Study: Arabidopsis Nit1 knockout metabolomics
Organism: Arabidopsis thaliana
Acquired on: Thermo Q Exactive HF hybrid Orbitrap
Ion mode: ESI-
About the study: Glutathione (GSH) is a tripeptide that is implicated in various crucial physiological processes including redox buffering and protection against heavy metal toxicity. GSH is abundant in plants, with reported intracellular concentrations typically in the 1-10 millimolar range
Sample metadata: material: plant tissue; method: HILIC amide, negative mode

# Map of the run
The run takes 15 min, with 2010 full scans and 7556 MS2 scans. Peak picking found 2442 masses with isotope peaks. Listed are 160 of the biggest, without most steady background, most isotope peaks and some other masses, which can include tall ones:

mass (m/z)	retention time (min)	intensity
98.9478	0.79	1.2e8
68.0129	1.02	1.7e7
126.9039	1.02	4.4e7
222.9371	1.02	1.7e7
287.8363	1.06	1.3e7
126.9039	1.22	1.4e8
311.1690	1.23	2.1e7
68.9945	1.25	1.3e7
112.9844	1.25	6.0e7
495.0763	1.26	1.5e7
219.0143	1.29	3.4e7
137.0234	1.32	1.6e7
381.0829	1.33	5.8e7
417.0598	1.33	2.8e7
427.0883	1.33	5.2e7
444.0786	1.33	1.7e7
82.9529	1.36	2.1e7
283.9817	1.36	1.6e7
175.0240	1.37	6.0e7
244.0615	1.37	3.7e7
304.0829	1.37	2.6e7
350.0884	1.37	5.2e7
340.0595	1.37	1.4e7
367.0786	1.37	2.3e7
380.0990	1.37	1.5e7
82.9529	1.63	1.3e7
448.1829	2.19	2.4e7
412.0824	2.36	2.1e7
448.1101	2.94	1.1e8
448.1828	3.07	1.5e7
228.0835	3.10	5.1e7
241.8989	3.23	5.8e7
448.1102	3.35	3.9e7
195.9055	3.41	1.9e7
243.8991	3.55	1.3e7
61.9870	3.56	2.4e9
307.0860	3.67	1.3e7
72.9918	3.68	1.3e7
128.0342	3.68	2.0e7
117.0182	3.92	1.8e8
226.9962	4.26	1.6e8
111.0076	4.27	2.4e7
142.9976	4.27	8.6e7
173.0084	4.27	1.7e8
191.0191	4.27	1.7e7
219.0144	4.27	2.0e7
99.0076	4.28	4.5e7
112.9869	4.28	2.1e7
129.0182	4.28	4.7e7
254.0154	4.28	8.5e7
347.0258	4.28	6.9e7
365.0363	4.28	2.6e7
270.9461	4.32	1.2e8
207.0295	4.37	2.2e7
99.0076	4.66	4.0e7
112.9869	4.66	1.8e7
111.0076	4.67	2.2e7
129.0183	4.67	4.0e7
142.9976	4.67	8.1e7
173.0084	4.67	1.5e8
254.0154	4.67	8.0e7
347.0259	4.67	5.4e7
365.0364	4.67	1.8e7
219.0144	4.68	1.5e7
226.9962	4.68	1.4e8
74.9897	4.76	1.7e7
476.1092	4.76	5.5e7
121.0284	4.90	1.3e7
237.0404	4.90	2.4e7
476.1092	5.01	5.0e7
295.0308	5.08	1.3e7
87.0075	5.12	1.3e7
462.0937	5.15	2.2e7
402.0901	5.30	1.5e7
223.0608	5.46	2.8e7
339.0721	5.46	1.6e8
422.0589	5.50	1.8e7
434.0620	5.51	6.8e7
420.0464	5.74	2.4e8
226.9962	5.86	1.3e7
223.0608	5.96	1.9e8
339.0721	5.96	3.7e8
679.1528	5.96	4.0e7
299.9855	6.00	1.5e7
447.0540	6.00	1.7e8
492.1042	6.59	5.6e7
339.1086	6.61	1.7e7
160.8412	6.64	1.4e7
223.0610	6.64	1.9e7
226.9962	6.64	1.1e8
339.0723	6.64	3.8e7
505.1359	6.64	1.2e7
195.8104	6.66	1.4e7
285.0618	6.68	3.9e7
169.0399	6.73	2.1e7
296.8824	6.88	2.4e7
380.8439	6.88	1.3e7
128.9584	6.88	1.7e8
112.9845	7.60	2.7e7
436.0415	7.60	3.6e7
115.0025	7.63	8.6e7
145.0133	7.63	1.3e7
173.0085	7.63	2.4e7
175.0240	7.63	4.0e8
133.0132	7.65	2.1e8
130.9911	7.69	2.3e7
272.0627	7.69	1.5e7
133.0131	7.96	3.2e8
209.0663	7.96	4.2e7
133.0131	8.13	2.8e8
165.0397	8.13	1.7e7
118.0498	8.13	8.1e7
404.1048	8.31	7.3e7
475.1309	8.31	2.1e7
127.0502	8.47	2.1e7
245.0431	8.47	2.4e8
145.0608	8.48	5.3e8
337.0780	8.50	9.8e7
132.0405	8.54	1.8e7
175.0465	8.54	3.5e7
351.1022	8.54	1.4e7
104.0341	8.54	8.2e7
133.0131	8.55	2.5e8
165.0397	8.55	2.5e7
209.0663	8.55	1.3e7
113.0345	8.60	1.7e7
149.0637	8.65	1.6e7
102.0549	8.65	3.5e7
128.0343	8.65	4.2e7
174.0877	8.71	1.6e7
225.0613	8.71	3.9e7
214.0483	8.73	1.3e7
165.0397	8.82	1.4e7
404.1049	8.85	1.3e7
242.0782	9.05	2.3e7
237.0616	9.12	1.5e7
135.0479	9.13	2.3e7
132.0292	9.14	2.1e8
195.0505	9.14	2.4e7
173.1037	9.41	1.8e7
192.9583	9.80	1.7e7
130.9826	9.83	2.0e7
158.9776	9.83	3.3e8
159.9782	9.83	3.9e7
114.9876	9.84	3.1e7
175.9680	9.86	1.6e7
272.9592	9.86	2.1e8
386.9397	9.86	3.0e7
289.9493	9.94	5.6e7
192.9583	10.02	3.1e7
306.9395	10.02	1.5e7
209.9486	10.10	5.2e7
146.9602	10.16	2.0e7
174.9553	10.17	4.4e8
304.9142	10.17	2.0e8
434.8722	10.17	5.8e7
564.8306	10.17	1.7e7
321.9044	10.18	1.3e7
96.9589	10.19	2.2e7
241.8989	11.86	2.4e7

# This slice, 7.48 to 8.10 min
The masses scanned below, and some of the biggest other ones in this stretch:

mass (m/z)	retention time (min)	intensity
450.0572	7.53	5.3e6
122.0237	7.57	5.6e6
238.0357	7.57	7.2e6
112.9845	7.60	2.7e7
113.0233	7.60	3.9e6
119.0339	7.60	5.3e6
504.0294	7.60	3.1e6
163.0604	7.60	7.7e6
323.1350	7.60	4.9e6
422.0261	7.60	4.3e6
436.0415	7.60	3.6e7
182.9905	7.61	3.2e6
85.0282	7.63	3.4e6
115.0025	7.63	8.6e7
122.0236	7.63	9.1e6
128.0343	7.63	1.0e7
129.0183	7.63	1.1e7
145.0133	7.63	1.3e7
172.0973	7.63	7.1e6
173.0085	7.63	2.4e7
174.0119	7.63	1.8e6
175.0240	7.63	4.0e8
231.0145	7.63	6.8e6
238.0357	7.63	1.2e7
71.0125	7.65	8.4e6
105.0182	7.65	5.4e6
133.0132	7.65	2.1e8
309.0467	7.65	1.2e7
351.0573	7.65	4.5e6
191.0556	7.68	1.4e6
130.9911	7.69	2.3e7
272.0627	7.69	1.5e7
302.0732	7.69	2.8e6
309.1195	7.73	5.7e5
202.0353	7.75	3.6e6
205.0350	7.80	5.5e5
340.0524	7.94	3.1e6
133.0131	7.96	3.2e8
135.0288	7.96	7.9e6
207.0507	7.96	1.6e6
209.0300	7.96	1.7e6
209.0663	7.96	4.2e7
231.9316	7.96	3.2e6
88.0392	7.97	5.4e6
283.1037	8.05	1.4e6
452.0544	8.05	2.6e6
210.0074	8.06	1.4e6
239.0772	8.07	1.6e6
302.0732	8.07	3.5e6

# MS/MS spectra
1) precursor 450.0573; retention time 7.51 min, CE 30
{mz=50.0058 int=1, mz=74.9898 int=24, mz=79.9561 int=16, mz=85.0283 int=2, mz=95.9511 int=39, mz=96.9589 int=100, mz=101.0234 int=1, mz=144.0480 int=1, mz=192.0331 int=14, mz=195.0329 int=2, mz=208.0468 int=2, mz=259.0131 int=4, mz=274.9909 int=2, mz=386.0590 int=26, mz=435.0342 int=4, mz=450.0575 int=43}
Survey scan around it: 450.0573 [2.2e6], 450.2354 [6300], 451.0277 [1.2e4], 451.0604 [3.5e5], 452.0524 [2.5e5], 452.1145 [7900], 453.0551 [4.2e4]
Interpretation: [M-H]-, C13H25NO10S3, CS(=O)CCCCCC(=NOS(=O)(=O)O)SC1OC(CO)C(O)C(O)C1O, (Methylsulfinyl)pentyl glucosinolate [level 2].
Peak formulas, by exact mass:
74.9898 C2H3OS-
96.9589 HO4S- hydrogen sulfate
192.0331 C6H10NO4S-
386.0590 C12H20NO9S2- from *CCCCCC(=NOS(=O)(=O)O)SC1OC(CO)C(O)C(O)C1O
450.0575 precursor

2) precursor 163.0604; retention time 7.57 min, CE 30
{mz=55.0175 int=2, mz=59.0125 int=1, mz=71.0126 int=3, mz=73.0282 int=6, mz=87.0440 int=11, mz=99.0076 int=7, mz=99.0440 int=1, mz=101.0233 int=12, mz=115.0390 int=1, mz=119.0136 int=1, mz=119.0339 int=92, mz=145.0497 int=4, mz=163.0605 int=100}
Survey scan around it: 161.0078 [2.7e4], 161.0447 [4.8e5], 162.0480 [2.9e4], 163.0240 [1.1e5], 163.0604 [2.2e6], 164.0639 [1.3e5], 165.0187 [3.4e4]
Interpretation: Best ion formula, uncertain: C6H11O5-.
Peak formulas, by exact mass:
73.0282 C3H5O2-
87.0440 C4H7O2-
99.0076 C4H3O3-
101.0233 C4H5O3-
119.0339 C4H7O4-
145.0497 C6H9O4-
163.0605 precursor

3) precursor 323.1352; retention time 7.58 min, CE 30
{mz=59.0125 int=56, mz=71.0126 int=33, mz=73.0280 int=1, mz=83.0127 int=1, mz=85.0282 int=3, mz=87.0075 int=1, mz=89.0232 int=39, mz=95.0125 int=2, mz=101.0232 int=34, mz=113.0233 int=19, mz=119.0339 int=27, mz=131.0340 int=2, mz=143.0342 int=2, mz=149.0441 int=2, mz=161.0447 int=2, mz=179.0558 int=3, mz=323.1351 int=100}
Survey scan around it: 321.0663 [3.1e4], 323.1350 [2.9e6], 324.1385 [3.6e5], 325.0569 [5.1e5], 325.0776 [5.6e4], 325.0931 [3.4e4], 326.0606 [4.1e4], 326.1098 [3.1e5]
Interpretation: Ion C13H23O9-, likely [M-H]- of C13H24O9; structure open.
Peak formulas, by exact mass:
59.0125 C2H3O2-
71.0126 C3H3O2-
85.0282 C4H5O2-
89.0232 C3H5O3-
101.0232 C4H5O3-
113.0233 C5H5O3-
119.0339 C4H7O4-
143.0342 C6H7O4-
179.0558 C6H11O6-
323.1351 precursor

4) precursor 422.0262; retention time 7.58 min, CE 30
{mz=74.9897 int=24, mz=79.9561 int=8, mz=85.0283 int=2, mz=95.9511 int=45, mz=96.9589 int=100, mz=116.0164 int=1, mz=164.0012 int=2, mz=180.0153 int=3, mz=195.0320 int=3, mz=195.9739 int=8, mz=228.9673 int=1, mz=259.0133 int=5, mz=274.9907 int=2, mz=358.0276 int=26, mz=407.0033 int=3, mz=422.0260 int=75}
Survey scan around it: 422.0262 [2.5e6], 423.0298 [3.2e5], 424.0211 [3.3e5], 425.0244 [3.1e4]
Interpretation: [M-H]- of Glucoiberin (C11H21NO10S3); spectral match. CS(=O)CCCC(=NOS(=O)(=O)O)SC1OC(CO)C(O)C(O)C1O.
Peak formulas, by exact mass:
74.9897 C2H3OS-
85.0283 C4H5O2-
96.9589 HO4S- hydrogen sulfate
164.0012 C4H6NO4S-
180.0153 C5H10NO2S2-
195.0320 C6H11O5S- from *SC1OC(CO)C(O)C(O)C1O
195.9739 C4H6NO4S2-
358.0276 C10H16NO9S2- from *CCCC(=NOS(=O)(=O)O)SC1OC(CO)C(O)C(O)C1O
422.0260 precursor

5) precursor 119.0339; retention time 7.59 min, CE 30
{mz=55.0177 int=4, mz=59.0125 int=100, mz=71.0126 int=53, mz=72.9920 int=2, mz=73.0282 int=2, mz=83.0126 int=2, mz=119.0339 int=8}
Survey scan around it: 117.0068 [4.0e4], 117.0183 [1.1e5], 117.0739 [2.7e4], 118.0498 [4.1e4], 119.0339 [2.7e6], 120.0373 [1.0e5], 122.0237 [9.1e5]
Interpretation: Elutes with scan 3, which has this ion among its fragments, so it may be a piece formed before the scan. Without that clue: Ion formula C4H7O4-; adduct and structure open.
Peak formulas, by exact mass:
55.0177 C3H3O-
59.0125 C2H3O2-
71.0126 C3H3O2-
119.0339 precursor

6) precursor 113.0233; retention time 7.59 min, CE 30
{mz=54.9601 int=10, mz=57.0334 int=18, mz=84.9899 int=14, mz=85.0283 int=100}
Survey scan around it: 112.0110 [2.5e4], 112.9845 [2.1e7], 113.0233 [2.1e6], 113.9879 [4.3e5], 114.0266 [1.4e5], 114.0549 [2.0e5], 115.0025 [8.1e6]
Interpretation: Comes out with scan 3, whose fragments include this mass, so it may be a piece formed before the scan. Without that clue: Ion formula C5H5O3-; adduct and structure open. May be an in-source fragment.
Peak formulas, by exact mass:
57.0334 C3H5O-
85.0283 C4H5O2-

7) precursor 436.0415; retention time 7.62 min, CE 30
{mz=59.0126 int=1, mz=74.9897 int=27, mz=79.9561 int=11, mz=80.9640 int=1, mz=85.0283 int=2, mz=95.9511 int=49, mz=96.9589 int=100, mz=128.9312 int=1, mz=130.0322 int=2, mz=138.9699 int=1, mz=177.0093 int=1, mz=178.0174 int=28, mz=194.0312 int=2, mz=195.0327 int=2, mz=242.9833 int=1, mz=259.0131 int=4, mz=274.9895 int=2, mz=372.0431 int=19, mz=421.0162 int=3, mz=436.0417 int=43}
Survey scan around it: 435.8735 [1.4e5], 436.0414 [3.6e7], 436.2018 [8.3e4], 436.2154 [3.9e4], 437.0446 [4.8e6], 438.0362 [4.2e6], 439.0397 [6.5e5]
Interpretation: C12H23NO10S3, seen as [M-H]-. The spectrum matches Glucoraphanin, CS(=O)CCCCC(=NOS(=O)(=O)O)SC1OC(CO)C(O)C(O)C1O (MSI level 2).
Peak formulas, by exact mass:
59.0126 C2H3O2-
74.9897 C2H3OS-
80.9640 HO3S-
85.0283 C4H5O2-
96.9589 HO4S- hydrogen sulfate
130.0322 C5H8NOS-
138.9699 C2H3O5S-
178.0174 C5H8NO4S-
194.0312 C6H12NO2S2-
195.0327 C6H11O5S- from *SC1OC(CO)C(O)C(O)C1O
274.9895 C6H11O8S2-
372.0431 C11H18NO9S2- from *CCCCC(=NOS(=O)(=O)O)SC1OC(CO)C(O)C(O)C1O
436.0417 precursor

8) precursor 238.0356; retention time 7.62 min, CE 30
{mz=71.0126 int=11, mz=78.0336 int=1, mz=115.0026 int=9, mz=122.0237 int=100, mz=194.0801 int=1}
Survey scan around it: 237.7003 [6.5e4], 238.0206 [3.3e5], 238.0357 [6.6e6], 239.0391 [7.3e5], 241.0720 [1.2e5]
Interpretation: Ion C10H8NO6-, likely [M-H]- of C10H9NO6; structure open.
Peak formulas, by exact mass:
71.0126 C3H3O2-
115.0026 C4H3O4-
122.0237 C6H4NO2-

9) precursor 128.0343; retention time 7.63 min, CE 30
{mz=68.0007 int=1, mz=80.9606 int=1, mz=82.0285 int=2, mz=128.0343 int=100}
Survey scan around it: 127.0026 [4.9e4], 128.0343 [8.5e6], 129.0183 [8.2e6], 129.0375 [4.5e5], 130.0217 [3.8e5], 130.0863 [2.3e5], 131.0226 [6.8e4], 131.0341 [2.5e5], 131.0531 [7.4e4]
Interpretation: Ion formula C5H6NO3-; adduct and structure open.
Peak formulas, by exact mass:
82.0285 C4H4NO-
128.0343 precursor

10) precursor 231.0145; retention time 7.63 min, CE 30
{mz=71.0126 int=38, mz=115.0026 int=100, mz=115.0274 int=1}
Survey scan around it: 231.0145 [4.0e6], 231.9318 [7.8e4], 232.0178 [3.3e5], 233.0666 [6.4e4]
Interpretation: Ion formula C8H7O8-; adduct and structure open.
Peak formulas, by exact mass:
71.0126 C3H3O2-
115.0026 C4H3O4-

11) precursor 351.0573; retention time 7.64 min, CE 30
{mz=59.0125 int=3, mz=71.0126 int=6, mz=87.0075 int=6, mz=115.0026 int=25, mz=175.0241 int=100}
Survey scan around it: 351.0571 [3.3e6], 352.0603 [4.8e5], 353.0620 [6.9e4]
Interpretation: Ion formula C12H15O12-; adduct and structure open. Class: Dihydrofurans.
Peak formulas, by exact mass:
71.0126 C3H3O2-
87.0075 C3H3O3-
115.0026 C4H3O4-
175.0241 C6H7O6-

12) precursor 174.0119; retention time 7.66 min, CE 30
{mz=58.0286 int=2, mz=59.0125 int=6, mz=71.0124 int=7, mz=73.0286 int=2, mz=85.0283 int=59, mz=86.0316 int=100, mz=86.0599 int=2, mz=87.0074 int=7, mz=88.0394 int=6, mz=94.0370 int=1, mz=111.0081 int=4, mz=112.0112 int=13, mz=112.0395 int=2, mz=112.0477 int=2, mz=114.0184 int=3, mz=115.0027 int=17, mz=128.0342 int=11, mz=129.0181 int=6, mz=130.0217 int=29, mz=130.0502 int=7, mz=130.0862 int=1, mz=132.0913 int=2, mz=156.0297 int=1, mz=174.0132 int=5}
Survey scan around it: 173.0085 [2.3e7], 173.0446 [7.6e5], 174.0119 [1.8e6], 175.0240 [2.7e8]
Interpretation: Best ion formula, uncertain: C6H5O6-. The selected precursor is its M+1 isotope peak.

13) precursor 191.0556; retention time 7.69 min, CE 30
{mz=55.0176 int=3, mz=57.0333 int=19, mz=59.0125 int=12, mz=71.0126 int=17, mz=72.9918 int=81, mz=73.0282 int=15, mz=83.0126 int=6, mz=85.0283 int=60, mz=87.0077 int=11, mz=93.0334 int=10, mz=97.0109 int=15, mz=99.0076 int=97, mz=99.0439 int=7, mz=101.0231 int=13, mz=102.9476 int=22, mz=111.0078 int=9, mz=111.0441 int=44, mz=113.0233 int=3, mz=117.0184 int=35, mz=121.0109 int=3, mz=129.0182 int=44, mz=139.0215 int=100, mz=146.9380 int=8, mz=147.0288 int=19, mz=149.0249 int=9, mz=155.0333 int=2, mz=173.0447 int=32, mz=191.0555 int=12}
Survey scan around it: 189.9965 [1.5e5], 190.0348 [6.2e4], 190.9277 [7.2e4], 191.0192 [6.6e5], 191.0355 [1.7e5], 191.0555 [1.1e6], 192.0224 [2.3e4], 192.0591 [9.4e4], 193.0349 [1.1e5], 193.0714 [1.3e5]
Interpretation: Ion formula C7H11O6-; adduct and structure open.
Peak formulas, by exact mass:
57.0333 C3H5O-
59.0125 C2H3O2-
71.0126 C3H3O2-
72.9918 C2HO3-
73.0282 C3H5O2-
83.0126 C4H3O2-
85.0283 C4H5O2-
87.0077 C3H3O3-
93.0334 C6H5O-
99.0076 C4H3O3-
99.0439 C5H7O2-
101.0231 C4H5O3-
111.0078 C5H3O3-
111.0441 C6H7O2-
117.0184 C4H5O4-
129.0182 C5H5O4-
147.0288 C5H7O5-
173.0447 C7H9O5-
191.0555 precursor

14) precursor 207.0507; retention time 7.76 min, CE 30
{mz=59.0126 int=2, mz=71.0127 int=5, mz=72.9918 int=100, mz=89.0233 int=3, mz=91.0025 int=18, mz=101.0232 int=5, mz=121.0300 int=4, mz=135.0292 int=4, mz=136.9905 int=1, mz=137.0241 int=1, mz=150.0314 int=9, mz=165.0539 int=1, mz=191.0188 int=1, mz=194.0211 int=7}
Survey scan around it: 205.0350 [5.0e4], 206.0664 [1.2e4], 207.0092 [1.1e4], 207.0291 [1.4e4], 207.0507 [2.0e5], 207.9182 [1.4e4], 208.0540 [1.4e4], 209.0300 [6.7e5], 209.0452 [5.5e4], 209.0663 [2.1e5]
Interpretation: Best ion formula, uncertain: C7H11O7-.
Peak formulas, by exact mass:
71.0127 C3H3O2-
72.9918 C2HO3-
91.0025 C2H3O4-
101.0232 C4H5O3-

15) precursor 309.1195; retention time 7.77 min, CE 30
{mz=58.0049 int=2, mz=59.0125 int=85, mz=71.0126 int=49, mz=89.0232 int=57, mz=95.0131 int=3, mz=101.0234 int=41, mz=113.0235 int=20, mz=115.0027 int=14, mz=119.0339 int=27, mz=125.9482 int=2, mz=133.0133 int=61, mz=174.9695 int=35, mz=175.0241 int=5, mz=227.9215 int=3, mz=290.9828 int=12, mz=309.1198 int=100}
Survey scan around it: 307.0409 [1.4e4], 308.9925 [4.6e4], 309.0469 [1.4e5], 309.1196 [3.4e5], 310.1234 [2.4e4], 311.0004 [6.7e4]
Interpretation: Ion C12H21O9-, likely [M-H]- of C12H22O9; structure open.
Peak formulas, by exact mass:
59.0125 C2H3O2-
71.0126 C3H3O2-
89.0232 C3H5O3-
101.0234 C4H5O3-
113.0235 C5H5O3-
115.0027 C4H3O4-
119.0339 C4H7O4-
133.0133 C4H5O5-
175.0241 C6H7O6-
309.1198 precursor

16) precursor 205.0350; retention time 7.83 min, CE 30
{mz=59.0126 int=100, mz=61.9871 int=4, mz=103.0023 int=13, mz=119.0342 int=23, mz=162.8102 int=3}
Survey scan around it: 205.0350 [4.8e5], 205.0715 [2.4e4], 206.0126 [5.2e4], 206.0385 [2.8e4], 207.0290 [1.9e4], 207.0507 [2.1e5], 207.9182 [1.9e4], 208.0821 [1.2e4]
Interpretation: Ion C7H9O7-, likely [M-H]- of C7H10O7; structure open.
Peak formulas, by exact mass:
59.0126 C2H3O2-
103.0023 C3H3O4-
119.0342 C4H7O4-

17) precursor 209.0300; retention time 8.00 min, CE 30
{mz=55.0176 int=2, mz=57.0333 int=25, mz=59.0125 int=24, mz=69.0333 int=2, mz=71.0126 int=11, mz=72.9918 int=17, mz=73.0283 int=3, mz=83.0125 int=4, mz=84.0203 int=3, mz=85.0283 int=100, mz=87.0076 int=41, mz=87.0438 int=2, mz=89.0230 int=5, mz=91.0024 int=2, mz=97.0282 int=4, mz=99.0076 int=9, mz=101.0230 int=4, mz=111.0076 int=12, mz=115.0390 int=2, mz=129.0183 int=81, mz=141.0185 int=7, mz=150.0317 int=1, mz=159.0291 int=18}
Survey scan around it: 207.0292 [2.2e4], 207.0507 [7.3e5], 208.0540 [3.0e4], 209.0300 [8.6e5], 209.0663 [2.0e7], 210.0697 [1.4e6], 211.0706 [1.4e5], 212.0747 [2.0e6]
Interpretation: Ion formula C6H9O8-; adduct and structure open.
Peak formulas, by exact mass:
57.0333 C3H5O-
59.0125 C2H3O2-
71.0126 C3H3O2-
72.9918 C2HO3-
83.0125 C4H3O2-
85.0283 C4H5O2-
87.0076 C3H3O3-
89.0230 C3H5O3-
97.0282 C5H5O2-
99.0076 C4H3O3-
111.0076 C5H3O3-
129.0183 C5H5O4-

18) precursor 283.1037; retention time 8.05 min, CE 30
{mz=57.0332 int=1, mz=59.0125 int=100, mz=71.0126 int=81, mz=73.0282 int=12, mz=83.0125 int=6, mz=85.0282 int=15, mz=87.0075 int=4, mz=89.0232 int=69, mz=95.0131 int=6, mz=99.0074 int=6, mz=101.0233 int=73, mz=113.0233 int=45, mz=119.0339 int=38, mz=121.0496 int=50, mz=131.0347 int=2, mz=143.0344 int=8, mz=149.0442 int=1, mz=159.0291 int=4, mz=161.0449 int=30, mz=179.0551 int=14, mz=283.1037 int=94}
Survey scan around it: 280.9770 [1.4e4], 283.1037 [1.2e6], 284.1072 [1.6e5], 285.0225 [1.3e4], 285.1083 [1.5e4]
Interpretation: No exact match. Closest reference: Trehalose, OCC1OC(OC2OC(CO)C(O)C(O)C2O)C(O)C(O)C1O ([M-H]- 341.1089), shifted by -58.0055 (-C2H2O2). That gives C10H20O9 ([M-H]-).
Peak formulas, by exact mass:
57.0332 C3H5O-
59.0125 C2H3O2-
71.0126 C3H3O2-
73.0282 C3H5O2-
83.0125 C4H3O2-
85.0282 C4H5O2-
87.0075 C3H3O3-
89.0232 C3H5O3-
95.0131 C5H3O2-
99.0074 C4H3O3-
101.0233 C4H5O3-
113.0233 C5H5O3-
119.0339 C4H7O4-
121.0496 C4H9O4-
131.0347 C5H7O4-
143.0344 C6H7O4-
149.0442 C5H9O5-
161.0449 C6H9O5-
179.0551 C6H11O6-
283.1037 precursor

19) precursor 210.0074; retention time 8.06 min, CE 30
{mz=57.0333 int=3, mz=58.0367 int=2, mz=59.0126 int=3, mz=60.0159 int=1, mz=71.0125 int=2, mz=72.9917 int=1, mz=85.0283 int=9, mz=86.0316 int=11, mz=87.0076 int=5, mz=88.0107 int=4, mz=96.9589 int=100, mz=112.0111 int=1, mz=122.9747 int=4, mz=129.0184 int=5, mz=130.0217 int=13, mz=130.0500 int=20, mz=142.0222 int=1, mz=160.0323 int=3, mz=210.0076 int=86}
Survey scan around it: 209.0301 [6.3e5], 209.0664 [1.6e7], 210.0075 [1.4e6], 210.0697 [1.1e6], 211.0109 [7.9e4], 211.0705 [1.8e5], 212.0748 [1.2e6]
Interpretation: Ion C5H8NO6S-, likely [M-H]- of C5H9NO6S; structure open.
Peak formulas, by exact mass:
85.0283 C4H5O2-
87.0076 C3H3O3-
96.9589 HO4S-
129.0184 C5H5O4-
130.0500 C5H8NO3-
210.0076 precursor

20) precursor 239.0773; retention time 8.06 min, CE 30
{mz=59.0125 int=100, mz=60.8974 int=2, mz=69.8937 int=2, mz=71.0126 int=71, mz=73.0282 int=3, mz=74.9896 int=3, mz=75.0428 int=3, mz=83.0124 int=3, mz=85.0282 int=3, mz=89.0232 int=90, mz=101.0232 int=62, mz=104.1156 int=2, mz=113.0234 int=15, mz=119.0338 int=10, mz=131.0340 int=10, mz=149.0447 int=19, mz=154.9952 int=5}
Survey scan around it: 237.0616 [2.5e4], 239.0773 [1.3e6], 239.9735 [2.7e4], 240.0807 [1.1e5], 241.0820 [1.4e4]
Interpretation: Ion formula C8H15O8-; adduct and structure open.
Ranked candidates for C8H16O8 [M-H]-:
2-(2,2-dihydroxyethoxy)-6-(hydroxymethyl)oxane-3,4,5-triol, OCC1OC(OCC(O)O)C(O)C(O)C1O, p=0.11
glycero-galacto-Octulose, OCC(O)C1OC(O)(CO)C(O)C(O)C1O, p=0.06
2-(1,2-dihydroxyethoxy)-6-(hydroxymethyl)oxane-3,4,5-triol, OCC(O)OC1OC(CO)C(O)C(O)C1O, p=0.05
6-(1,2,3-trihydroxypropyl)oxane-2,3,4,5-tetrol, OCC(O)C(O)C1OC(O)C(O)C(O)C1O, p=0.04
none of these, p=0.74
Peak formulas, by exact mass:
59.0125 C2H3O2-
71.0126 C3H3O2-
89.0232 C3H5O3-
101.0232 C4H5O3-
113.0234 C5H5O3-
119.0338 C4H7O4-
131.0340 C5H7O4-
149.0447 C5H9O5-

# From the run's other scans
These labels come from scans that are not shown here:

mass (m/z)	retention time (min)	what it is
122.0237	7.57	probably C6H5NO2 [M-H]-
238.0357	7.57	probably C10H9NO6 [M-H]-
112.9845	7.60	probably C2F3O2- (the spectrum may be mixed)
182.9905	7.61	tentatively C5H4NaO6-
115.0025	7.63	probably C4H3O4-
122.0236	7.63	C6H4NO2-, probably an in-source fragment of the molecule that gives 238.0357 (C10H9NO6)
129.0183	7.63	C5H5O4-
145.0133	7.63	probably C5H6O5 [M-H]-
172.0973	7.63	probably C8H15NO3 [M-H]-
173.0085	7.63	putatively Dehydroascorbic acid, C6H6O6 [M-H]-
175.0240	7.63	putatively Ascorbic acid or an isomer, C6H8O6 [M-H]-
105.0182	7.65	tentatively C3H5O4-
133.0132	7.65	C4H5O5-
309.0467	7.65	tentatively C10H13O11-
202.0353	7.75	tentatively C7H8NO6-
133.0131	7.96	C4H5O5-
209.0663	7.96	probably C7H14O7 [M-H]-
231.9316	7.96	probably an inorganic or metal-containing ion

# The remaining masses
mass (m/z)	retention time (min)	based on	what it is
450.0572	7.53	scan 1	putatively (Methylsulfinyl)pentyl glucosinolate, C13H25NO10S3 [M-H]-
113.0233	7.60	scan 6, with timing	C5H5O3-, probably an in-source fragment of the molecule that gives 323.1350 (C13H24O9)
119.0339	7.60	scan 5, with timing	C4H7O4-, probably an in-source fragment of the molecule that gives 323.1350 (C13H24O9)
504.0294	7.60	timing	probably [M-H+HCOONa]- of the molecule that gives 436.0415 (putatively Glucoraphanin)
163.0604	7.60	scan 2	tentatively C6H11O5-
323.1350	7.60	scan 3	probably C13H24O9 [M-H]-
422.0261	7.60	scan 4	putatively Glucoiberin, C11H21NO10S3 [M-H]-
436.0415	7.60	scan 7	putatively Glucoraphanin, C12H23NO10S3 [M-H]-
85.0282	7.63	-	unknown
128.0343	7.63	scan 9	C5H6NO3-
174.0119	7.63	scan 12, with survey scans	probably an isotope peak of 173.0085
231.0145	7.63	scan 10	C8H7O8-
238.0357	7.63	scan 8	probably C10H9NO6 [M-H]-
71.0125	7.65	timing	probably an in-source fragment of the molecule that gives 238.0357 (C10H9NO6)
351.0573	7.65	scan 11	C12H15O12-
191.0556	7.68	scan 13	C7H11O6-
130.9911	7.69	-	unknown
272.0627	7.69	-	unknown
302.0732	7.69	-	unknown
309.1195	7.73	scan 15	probably C12H22O9 [M-H]-
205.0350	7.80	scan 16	probably C7H10O7 [M-H]-
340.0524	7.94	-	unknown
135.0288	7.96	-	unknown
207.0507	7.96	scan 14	tentatively C7H11O7-
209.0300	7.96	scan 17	C6H9O8-
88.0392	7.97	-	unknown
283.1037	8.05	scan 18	probably C10H20O9 [M-H]-
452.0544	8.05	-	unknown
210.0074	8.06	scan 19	probably C5H9NO6S [M-H]-
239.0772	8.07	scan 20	C8H15O8-
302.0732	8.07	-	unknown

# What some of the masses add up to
- At 7.60 min, 2 masses probably come from one molecule, putatively Glucoraphanin (C12H23NO10S3): 436.0415 [M-H]- and 504.0294 [M-H+HCOONa]-.
- At 7.60 min, 3 masses probably come from one molecule, C13H24O9: 323.1350 [M-H]-, 113.0233 fragment and 119.0339 fragment.
- At 7.63 min, 3 masses probably come from one molecule, C10H9NO6: 238.0357 [M-H]-, 71.0125 fragment and 122.0236 fragment.